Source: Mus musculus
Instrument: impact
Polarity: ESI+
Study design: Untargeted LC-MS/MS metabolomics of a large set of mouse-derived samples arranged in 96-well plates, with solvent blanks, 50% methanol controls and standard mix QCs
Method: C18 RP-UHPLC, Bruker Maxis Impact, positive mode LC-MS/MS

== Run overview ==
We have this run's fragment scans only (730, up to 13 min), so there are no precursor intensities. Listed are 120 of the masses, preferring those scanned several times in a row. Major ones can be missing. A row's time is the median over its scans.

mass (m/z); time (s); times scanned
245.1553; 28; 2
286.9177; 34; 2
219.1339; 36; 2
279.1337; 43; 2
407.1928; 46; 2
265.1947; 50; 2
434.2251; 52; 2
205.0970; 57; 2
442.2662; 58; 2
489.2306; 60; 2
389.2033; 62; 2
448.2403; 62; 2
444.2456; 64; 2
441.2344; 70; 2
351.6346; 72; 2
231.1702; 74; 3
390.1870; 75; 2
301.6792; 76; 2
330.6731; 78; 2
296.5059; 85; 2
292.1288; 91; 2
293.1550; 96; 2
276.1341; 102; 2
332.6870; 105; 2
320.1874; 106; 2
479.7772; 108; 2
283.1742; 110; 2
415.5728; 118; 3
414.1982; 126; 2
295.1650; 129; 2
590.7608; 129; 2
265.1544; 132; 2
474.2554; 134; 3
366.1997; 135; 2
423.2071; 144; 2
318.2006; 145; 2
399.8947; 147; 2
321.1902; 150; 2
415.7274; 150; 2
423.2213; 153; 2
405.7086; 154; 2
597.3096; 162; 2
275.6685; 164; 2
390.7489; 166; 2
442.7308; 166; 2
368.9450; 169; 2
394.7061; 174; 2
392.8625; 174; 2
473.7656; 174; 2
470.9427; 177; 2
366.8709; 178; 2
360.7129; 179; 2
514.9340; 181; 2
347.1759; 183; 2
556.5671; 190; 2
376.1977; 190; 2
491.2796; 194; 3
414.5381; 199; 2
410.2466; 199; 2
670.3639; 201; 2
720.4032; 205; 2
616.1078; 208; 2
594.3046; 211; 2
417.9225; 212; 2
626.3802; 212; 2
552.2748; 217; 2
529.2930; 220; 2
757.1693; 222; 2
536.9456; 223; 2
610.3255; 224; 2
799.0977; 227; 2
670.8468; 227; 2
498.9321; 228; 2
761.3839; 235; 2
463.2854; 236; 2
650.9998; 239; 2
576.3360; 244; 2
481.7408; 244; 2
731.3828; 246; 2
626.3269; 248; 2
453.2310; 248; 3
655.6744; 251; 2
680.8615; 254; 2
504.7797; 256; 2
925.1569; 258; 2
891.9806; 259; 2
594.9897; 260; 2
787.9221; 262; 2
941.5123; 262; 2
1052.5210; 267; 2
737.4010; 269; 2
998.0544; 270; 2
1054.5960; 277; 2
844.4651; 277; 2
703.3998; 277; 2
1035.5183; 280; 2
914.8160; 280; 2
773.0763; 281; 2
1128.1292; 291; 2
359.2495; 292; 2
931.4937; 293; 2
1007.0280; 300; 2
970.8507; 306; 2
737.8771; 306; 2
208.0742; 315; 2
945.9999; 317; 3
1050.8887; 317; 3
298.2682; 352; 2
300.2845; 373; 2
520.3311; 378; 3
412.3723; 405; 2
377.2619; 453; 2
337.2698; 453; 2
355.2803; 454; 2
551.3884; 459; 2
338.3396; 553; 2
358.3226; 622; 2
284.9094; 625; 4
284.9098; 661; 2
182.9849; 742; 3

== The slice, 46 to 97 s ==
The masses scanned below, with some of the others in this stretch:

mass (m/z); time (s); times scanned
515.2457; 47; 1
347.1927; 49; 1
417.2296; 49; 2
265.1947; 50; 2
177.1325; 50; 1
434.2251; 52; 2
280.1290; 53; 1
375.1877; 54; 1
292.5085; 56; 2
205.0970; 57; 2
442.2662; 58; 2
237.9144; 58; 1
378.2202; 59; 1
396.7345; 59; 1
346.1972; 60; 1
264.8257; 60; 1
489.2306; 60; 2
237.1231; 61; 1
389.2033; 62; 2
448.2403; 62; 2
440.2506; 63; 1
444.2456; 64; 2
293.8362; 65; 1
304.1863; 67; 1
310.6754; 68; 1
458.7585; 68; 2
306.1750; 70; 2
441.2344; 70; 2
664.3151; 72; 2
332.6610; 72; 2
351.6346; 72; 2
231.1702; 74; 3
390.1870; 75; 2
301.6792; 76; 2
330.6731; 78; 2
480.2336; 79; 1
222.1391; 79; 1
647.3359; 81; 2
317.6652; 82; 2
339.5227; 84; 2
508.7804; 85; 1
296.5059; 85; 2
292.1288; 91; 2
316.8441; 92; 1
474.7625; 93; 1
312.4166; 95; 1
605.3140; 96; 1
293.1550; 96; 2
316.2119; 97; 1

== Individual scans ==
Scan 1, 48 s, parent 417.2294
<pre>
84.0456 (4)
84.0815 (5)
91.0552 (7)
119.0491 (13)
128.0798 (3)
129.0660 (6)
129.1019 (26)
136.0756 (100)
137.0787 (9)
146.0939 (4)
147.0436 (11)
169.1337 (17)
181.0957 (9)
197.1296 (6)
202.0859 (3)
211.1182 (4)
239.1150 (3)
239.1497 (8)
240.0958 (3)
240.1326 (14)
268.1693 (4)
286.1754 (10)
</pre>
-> Low-mass fragments fit 169.1337 C9H17N2O+, 136.0756 C8H10NO+, 129.0660 C5H9N2O2+. Formula: undetermined. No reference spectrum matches.

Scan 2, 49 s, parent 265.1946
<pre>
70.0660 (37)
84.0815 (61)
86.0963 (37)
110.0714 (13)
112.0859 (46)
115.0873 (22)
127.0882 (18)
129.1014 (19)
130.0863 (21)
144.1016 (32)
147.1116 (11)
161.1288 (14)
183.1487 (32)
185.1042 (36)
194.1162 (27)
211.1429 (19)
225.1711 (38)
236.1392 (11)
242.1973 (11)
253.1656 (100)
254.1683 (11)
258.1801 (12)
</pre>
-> Low-mass fragments fit 86.0963 C5H12N+. Formula: undetermined. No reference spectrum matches.

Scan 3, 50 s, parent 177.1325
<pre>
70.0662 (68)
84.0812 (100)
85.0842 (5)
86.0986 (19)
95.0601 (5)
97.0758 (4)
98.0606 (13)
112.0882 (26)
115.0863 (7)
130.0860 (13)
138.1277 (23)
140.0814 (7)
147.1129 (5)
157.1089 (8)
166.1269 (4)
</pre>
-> Low-mass fragments fit 130.0860 C6H12NO2+, 115.0863 C5H11N2O+. Formula: undetermined. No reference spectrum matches.

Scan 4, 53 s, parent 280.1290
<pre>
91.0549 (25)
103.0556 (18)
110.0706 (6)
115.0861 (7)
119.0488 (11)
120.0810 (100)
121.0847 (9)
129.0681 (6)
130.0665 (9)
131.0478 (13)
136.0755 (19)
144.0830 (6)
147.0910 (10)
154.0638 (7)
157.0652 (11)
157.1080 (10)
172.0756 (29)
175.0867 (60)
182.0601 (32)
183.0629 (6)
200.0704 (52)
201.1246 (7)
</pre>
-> [M+H]+ of C13H17N3O4; probably asparaginyl-phenylalanine, NC(=O)CC(N)C(=O)NC(Cc1ccccc1)C(=O)O or a near isomer.
Peak formulas, by exact mass: m/z 91.0549 C7H7+ | m/z 110.0706 C5H8N3+ | m/z 115.0861 C5H11N2O+ | m/z 119.0488 C8H7O+ | m/z 131.0478 C7H5N3+• | m/z 136.0755 C8H10NO+ | m/z 147.0910 C9H11N2+ | m/z 157.0652 C11H9O+ | m/z 172.0756 C11H10NO+ | m/z 175.0867 C10H11N2O+ | m/z 182.0601 C12H8NO+ | m/z 200.0704 C12H10NO2+

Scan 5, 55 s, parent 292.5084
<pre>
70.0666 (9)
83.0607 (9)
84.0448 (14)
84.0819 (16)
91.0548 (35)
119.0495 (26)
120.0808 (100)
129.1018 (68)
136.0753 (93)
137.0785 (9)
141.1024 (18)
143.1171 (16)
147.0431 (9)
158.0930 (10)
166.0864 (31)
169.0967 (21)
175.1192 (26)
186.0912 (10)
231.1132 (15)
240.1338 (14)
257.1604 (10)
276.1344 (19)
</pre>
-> Low-mass fragments fit 83.0607 C4H7N2+. Formula: undetermined. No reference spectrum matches.

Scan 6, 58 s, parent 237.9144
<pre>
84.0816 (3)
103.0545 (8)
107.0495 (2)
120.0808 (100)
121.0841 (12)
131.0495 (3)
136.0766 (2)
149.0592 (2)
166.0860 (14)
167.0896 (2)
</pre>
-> Formula: undetermined. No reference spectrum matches.

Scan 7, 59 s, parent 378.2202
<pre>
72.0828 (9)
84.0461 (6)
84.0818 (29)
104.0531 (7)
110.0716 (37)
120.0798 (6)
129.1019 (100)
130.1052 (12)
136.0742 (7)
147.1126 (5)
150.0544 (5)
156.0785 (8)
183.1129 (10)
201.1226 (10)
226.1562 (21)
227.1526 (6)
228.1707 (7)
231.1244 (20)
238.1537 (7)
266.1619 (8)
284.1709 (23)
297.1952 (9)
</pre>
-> Low-mass fragments fit 150.0544 C8H8NO2+, 147.1126 C6H15N2O2+, 110.0716 C5H8N3+. Formula: undetermined. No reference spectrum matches.

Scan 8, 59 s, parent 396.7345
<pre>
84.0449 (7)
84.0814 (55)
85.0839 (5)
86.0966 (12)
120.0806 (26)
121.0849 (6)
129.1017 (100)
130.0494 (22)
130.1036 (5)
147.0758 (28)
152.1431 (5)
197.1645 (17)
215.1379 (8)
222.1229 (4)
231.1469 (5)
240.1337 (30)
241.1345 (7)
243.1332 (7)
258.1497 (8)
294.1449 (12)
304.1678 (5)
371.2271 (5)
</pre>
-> Low-mass fragments fit 152.1431 C10H18N+, 147.0758 C5H11N2O3+, 130.0494 C5H8NO3+, 86.0966 C5H12N+. Formula: undetermined. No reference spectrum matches.

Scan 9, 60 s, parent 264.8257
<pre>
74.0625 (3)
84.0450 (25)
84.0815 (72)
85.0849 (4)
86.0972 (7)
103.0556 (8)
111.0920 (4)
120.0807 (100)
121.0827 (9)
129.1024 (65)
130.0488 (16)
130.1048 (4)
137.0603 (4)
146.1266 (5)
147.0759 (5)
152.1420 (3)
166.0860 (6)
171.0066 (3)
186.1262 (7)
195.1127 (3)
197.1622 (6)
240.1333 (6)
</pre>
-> Formula: undetermined. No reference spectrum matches.

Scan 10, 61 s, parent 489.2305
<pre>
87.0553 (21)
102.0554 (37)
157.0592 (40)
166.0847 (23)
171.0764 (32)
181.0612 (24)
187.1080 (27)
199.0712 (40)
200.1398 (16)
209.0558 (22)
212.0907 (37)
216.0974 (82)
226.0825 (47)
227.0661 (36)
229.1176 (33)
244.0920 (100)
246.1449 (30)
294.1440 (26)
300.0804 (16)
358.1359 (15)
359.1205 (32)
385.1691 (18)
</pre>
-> [M+H]+ of C19H32N6O9; a weak lead is CCC(C)C(NC(=O)C(CC(N)=O)NC(=O)C(CCC(=O)O)NC(=O)C(N)CC(N)=O)C(=O)O or something close to it.
Peak formulas, by exact mass: m/z 87.0553 C3H7N2O+ | m/z 102.0554 C4H8NO2+ | m/z 166.0847 C7H10N4O+• | m/z 171.0764 C7H11N2O3+ | m/z 181.0612 C8H9N2O3+ | m/z 187.1080 C8H15N2O3+ | m/z 199.0712 C8H11N2O4+ | m/z 200.1398 C9H18N3O2+ | m/z 212.0907 C10H14NO4+ | m/z 216.0974 C8H14N3O4+ | m/z 226.0825 C9H12N3O4+ | m/z 227.0661 C9H11N2O5+ | m/z 229.1176 C10H17N2O4+ | m/z 244.0920 C9H14N3O5+ | m/z 246.1449 C10H20N3O4+ | m/z 294.1440 C14H20N3O4+ | m/z 300.0804 C9H12N6O6+• | m/z 358.1359 C13H20N5O7+ | m/z 359.1205 C15H21NO9+•
Structure candidates for C19H32N6O9 [M+H]+, most likely first: CCC(C)C(NC(=O)C(CC(N)=O)NC(=O)C(CCC(=O)O)NC(=O)C(N)CC(N)=O)C(=O)O, p=25% | CC(C)CC(NC(=O)C(CC(N)=O)NC(=O)C(CCC(=O)O)NC(=O)C(N)CC(N)=O)C(=O)O (in silico), p=8% | not listed, p=67%

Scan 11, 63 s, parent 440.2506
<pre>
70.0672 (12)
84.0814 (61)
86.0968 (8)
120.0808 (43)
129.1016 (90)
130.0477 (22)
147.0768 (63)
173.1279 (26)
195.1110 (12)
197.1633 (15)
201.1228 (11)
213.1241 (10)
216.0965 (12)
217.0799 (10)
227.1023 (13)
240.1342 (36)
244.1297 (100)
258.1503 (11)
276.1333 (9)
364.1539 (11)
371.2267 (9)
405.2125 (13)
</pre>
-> Best ion formula, uncertain: C20H34N5O6+. The call may need more than this one scan.
Peak formulas, by exact mass: m/z 84.0814 C5H10N+ | m/z 86.0968 C5H12N+ | m/z 147.0768 C5H11N2O3+ | m/z 173.1279 C8H17N2O2+ | m/z 195.1110 C8H13N5O+• | m/z 201.1228 C9H17N2O3+ | m/z 213.1241 C10H17N2O3+ | m/z 227.1023 C10H15N2O4+ | m/z 240.1342 C11H18N3O3+ | m/z 244.1297 C10H18N3O4+ | m/z 276.1333 C14H18N3O3+ | m/z 405.2125 C20H29N4O5+ (loss of H2O + NH3)

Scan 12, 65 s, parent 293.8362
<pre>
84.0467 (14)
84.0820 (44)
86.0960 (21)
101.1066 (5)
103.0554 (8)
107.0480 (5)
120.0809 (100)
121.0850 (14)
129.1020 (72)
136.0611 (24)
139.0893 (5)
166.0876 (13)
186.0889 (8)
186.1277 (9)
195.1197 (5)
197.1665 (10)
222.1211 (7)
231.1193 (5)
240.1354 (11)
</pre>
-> Low-mass fragments fit 86.0960 C5H12N+. Formula: undetermined. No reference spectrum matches.

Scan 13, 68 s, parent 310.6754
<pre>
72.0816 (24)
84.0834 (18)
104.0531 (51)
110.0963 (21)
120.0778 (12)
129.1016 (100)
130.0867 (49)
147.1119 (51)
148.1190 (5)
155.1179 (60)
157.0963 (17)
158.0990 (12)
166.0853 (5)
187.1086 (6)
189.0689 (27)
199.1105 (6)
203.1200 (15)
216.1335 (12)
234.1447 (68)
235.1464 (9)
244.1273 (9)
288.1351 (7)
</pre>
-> Low-mass fragments fit 110.0963 C7H12N+. Formula: undetermined. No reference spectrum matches.

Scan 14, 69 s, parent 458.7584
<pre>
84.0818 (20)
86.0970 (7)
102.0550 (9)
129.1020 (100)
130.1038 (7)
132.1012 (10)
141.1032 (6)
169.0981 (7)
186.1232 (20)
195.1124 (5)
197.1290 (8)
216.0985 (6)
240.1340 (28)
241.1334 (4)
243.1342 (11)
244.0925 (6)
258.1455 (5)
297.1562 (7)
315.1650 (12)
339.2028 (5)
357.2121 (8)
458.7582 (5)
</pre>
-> Low-mass fragments fit 102.0550 C4H8NO2+. Formula: undetermined. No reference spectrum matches.

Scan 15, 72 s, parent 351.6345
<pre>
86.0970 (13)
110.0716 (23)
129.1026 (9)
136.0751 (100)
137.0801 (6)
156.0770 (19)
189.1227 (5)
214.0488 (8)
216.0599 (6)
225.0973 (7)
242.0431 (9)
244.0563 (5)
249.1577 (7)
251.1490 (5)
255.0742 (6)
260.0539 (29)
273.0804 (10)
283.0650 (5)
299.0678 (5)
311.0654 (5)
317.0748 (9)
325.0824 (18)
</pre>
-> Low-mass fragments fit 136.0751 C8H10NO+. Formula: undetermined. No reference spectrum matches.

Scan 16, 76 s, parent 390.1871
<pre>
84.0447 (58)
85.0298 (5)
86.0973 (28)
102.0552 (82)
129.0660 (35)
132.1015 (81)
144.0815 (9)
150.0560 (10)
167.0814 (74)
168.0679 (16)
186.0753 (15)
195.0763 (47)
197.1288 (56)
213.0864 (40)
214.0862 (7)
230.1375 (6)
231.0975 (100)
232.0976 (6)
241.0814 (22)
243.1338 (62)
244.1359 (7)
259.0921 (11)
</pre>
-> [M+H]+ of C16H27N3O8; a weak lead is Glu-Glu-Ile, CCC(C)C(NC(=O)C(CCC(=O)O)NC(=O)C(N)CCC(=O)O)C(=O)O or something close to it.
Peak formulas, by exact mass: m/z 84.0447 C4H6NO+ | m/z 86.0973 C5H12N+ | m/z 102.0552 C4H8NO2+ | m/z 129.0660 C5H9N2O2+ | m/z 132.1015 C6H14NO2+ | m/z 144.0815 C10H10N+ | m/z 167.0814 C8H11N2O2+ | m/z 168.0679 C11H8N2+• | m/z 186.0753 C8H12NO4+ | m/z 195.0763 C9H11N2O3+ | m/z 197.1288 C10H17N2O2+ | m/z 213.0864 C9H13N2O4+ | m/z 214.0862 C13H12NO2+ | m/z 230.1375 C11H20NO4+ | m/z 231.0975 C9H15N2O5+ | m/z 241.0814 C10H13N2O5+ | m/z 243.1338 C11H19N2O4+ | m/z 259.0921 C10H15N2O6+

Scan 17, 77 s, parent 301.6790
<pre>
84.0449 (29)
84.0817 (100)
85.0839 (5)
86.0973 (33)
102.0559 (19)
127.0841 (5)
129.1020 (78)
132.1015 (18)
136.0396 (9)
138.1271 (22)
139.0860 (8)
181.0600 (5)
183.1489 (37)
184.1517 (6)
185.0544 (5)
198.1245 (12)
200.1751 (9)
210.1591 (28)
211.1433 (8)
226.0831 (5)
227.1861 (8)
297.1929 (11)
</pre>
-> Formula: undetermined. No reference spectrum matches.

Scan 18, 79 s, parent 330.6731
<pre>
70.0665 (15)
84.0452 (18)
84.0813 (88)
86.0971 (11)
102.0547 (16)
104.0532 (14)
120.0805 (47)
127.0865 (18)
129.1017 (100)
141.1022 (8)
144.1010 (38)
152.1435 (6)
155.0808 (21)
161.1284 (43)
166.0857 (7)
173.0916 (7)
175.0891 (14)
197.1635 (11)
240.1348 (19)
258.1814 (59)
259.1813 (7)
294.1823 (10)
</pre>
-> Low-mass fragments fit 127.0865 C6H11N2O+, 102.0547 C4H8NO2+. Formula: undetermined. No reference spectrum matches.

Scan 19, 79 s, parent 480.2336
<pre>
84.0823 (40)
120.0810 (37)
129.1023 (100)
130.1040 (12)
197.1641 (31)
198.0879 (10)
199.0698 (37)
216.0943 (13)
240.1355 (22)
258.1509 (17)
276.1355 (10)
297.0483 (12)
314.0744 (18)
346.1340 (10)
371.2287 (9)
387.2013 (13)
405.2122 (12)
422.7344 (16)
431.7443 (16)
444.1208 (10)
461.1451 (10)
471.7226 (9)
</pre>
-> Best ion formula, uncertain: C23H34N3O8+. The call may need more than this one scan.
Peak formulas, by exact mass: m/z 197.1641 C11H21N2O+ | m/z 198.0879 C8H12N3O3+ | m/z 240.1355 C13H20O4+• | m/z 276.1355 C16H20O4+• | m/z 297.0483 C12H11NO8+• | m/z 314.0744 C12H14N2O8+• | m/z 387.2013 C19H31O8+ (loss of C4H3N3)

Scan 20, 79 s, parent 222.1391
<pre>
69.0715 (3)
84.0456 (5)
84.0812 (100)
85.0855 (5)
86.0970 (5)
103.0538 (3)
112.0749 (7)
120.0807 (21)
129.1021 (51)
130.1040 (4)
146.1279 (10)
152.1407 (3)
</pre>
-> Formula: undetermined. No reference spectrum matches.

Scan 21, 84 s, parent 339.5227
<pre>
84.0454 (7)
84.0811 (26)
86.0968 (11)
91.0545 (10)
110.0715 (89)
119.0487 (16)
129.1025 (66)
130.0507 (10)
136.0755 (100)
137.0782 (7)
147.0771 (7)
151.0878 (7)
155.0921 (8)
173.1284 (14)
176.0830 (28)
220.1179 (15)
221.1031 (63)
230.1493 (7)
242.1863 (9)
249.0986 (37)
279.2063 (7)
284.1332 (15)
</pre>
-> Low-mass fragments fit 136.0755 C8H10NO+, 119.0487 C8H7O+, 110.0715 C5H8N3+, 91.0545 C7H7+, 84.0811 C5H10N+. Formula: undetermined. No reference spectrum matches.

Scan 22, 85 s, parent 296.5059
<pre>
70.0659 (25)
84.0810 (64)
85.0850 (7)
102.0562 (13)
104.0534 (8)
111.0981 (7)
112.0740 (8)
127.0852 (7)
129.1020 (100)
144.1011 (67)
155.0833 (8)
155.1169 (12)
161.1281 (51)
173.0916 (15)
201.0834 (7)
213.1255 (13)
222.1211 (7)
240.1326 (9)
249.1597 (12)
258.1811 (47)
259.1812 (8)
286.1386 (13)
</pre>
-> Low-mass fragments fit 84.0810 C5H10N+. Formula: undetermined. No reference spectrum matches.

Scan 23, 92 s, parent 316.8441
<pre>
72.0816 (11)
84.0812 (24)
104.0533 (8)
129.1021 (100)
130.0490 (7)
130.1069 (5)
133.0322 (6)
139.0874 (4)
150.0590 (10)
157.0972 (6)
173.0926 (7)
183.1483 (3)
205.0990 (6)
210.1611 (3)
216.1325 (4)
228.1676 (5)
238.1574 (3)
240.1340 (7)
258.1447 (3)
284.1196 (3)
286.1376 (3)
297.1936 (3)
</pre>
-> Formula: undetermined. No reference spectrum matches.

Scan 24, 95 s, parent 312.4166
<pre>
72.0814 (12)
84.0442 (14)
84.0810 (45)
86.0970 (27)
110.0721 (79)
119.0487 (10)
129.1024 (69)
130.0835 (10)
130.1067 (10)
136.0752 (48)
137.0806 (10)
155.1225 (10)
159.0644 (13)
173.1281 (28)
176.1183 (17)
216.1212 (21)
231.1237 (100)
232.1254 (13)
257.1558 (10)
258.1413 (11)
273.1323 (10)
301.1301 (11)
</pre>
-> Low-mass fragments fit 84.0810 C5H10N+, 84.0442 C4H6NO+. Formula: undetermined. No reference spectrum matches.

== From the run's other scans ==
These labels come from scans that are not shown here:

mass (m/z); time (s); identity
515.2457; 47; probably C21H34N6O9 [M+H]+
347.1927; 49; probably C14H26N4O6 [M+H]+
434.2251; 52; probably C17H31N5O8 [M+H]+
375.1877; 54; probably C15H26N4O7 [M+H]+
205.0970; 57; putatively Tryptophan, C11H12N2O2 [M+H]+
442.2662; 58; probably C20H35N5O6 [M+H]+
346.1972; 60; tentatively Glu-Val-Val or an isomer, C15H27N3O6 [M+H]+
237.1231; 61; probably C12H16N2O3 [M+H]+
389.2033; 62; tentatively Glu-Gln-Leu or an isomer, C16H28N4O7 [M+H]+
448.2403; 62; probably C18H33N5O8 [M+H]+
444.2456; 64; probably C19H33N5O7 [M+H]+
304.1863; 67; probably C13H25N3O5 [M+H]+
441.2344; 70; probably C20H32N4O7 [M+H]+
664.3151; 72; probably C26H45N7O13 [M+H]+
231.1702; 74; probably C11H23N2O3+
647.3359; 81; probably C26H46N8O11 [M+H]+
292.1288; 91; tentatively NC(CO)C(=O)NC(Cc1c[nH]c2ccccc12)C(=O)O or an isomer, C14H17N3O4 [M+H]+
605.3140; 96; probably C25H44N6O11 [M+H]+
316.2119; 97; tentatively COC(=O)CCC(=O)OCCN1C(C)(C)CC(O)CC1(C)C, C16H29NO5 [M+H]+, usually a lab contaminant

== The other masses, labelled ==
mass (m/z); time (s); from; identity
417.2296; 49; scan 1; unknown
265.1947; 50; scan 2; unknown
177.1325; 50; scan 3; unknown
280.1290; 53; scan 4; likely asparaginyl-phenylalanine or an isomer, C13H17N3O4 [M+H]+
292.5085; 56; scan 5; unknown
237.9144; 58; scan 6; unknown
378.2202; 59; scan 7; unknown
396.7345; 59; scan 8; unknown
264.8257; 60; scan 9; unknown
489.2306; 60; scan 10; tentatively CCC(C)C(NC(=O)C(CC(N)=O)NC(=O)C(CCC(=O)O)NC(=O)C(N)CC(N)=O)C(=O)O or an isomer, C19H32N6O9 [M+H]+
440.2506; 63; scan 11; tentatively C20H34N5O6+
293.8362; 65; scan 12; unknown
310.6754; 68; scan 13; unknown
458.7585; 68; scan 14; unknown
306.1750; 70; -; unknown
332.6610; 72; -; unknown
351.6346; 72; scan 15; unknown
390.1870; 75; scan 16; tentatively Glu-Glu-Ile or an isomer, C16H27N3O8 [M+H]+
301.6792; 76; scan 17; unknown
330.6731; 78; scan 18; unknown
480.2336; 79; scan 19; tentatively C23H34N3O8+
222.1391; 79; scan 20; unknown
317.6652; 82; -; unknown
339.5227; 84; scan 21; unknown
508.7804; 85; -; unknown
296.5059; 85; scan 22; unknown
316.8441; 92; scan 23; unknown
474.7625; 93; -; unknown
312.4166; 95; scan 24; unknown
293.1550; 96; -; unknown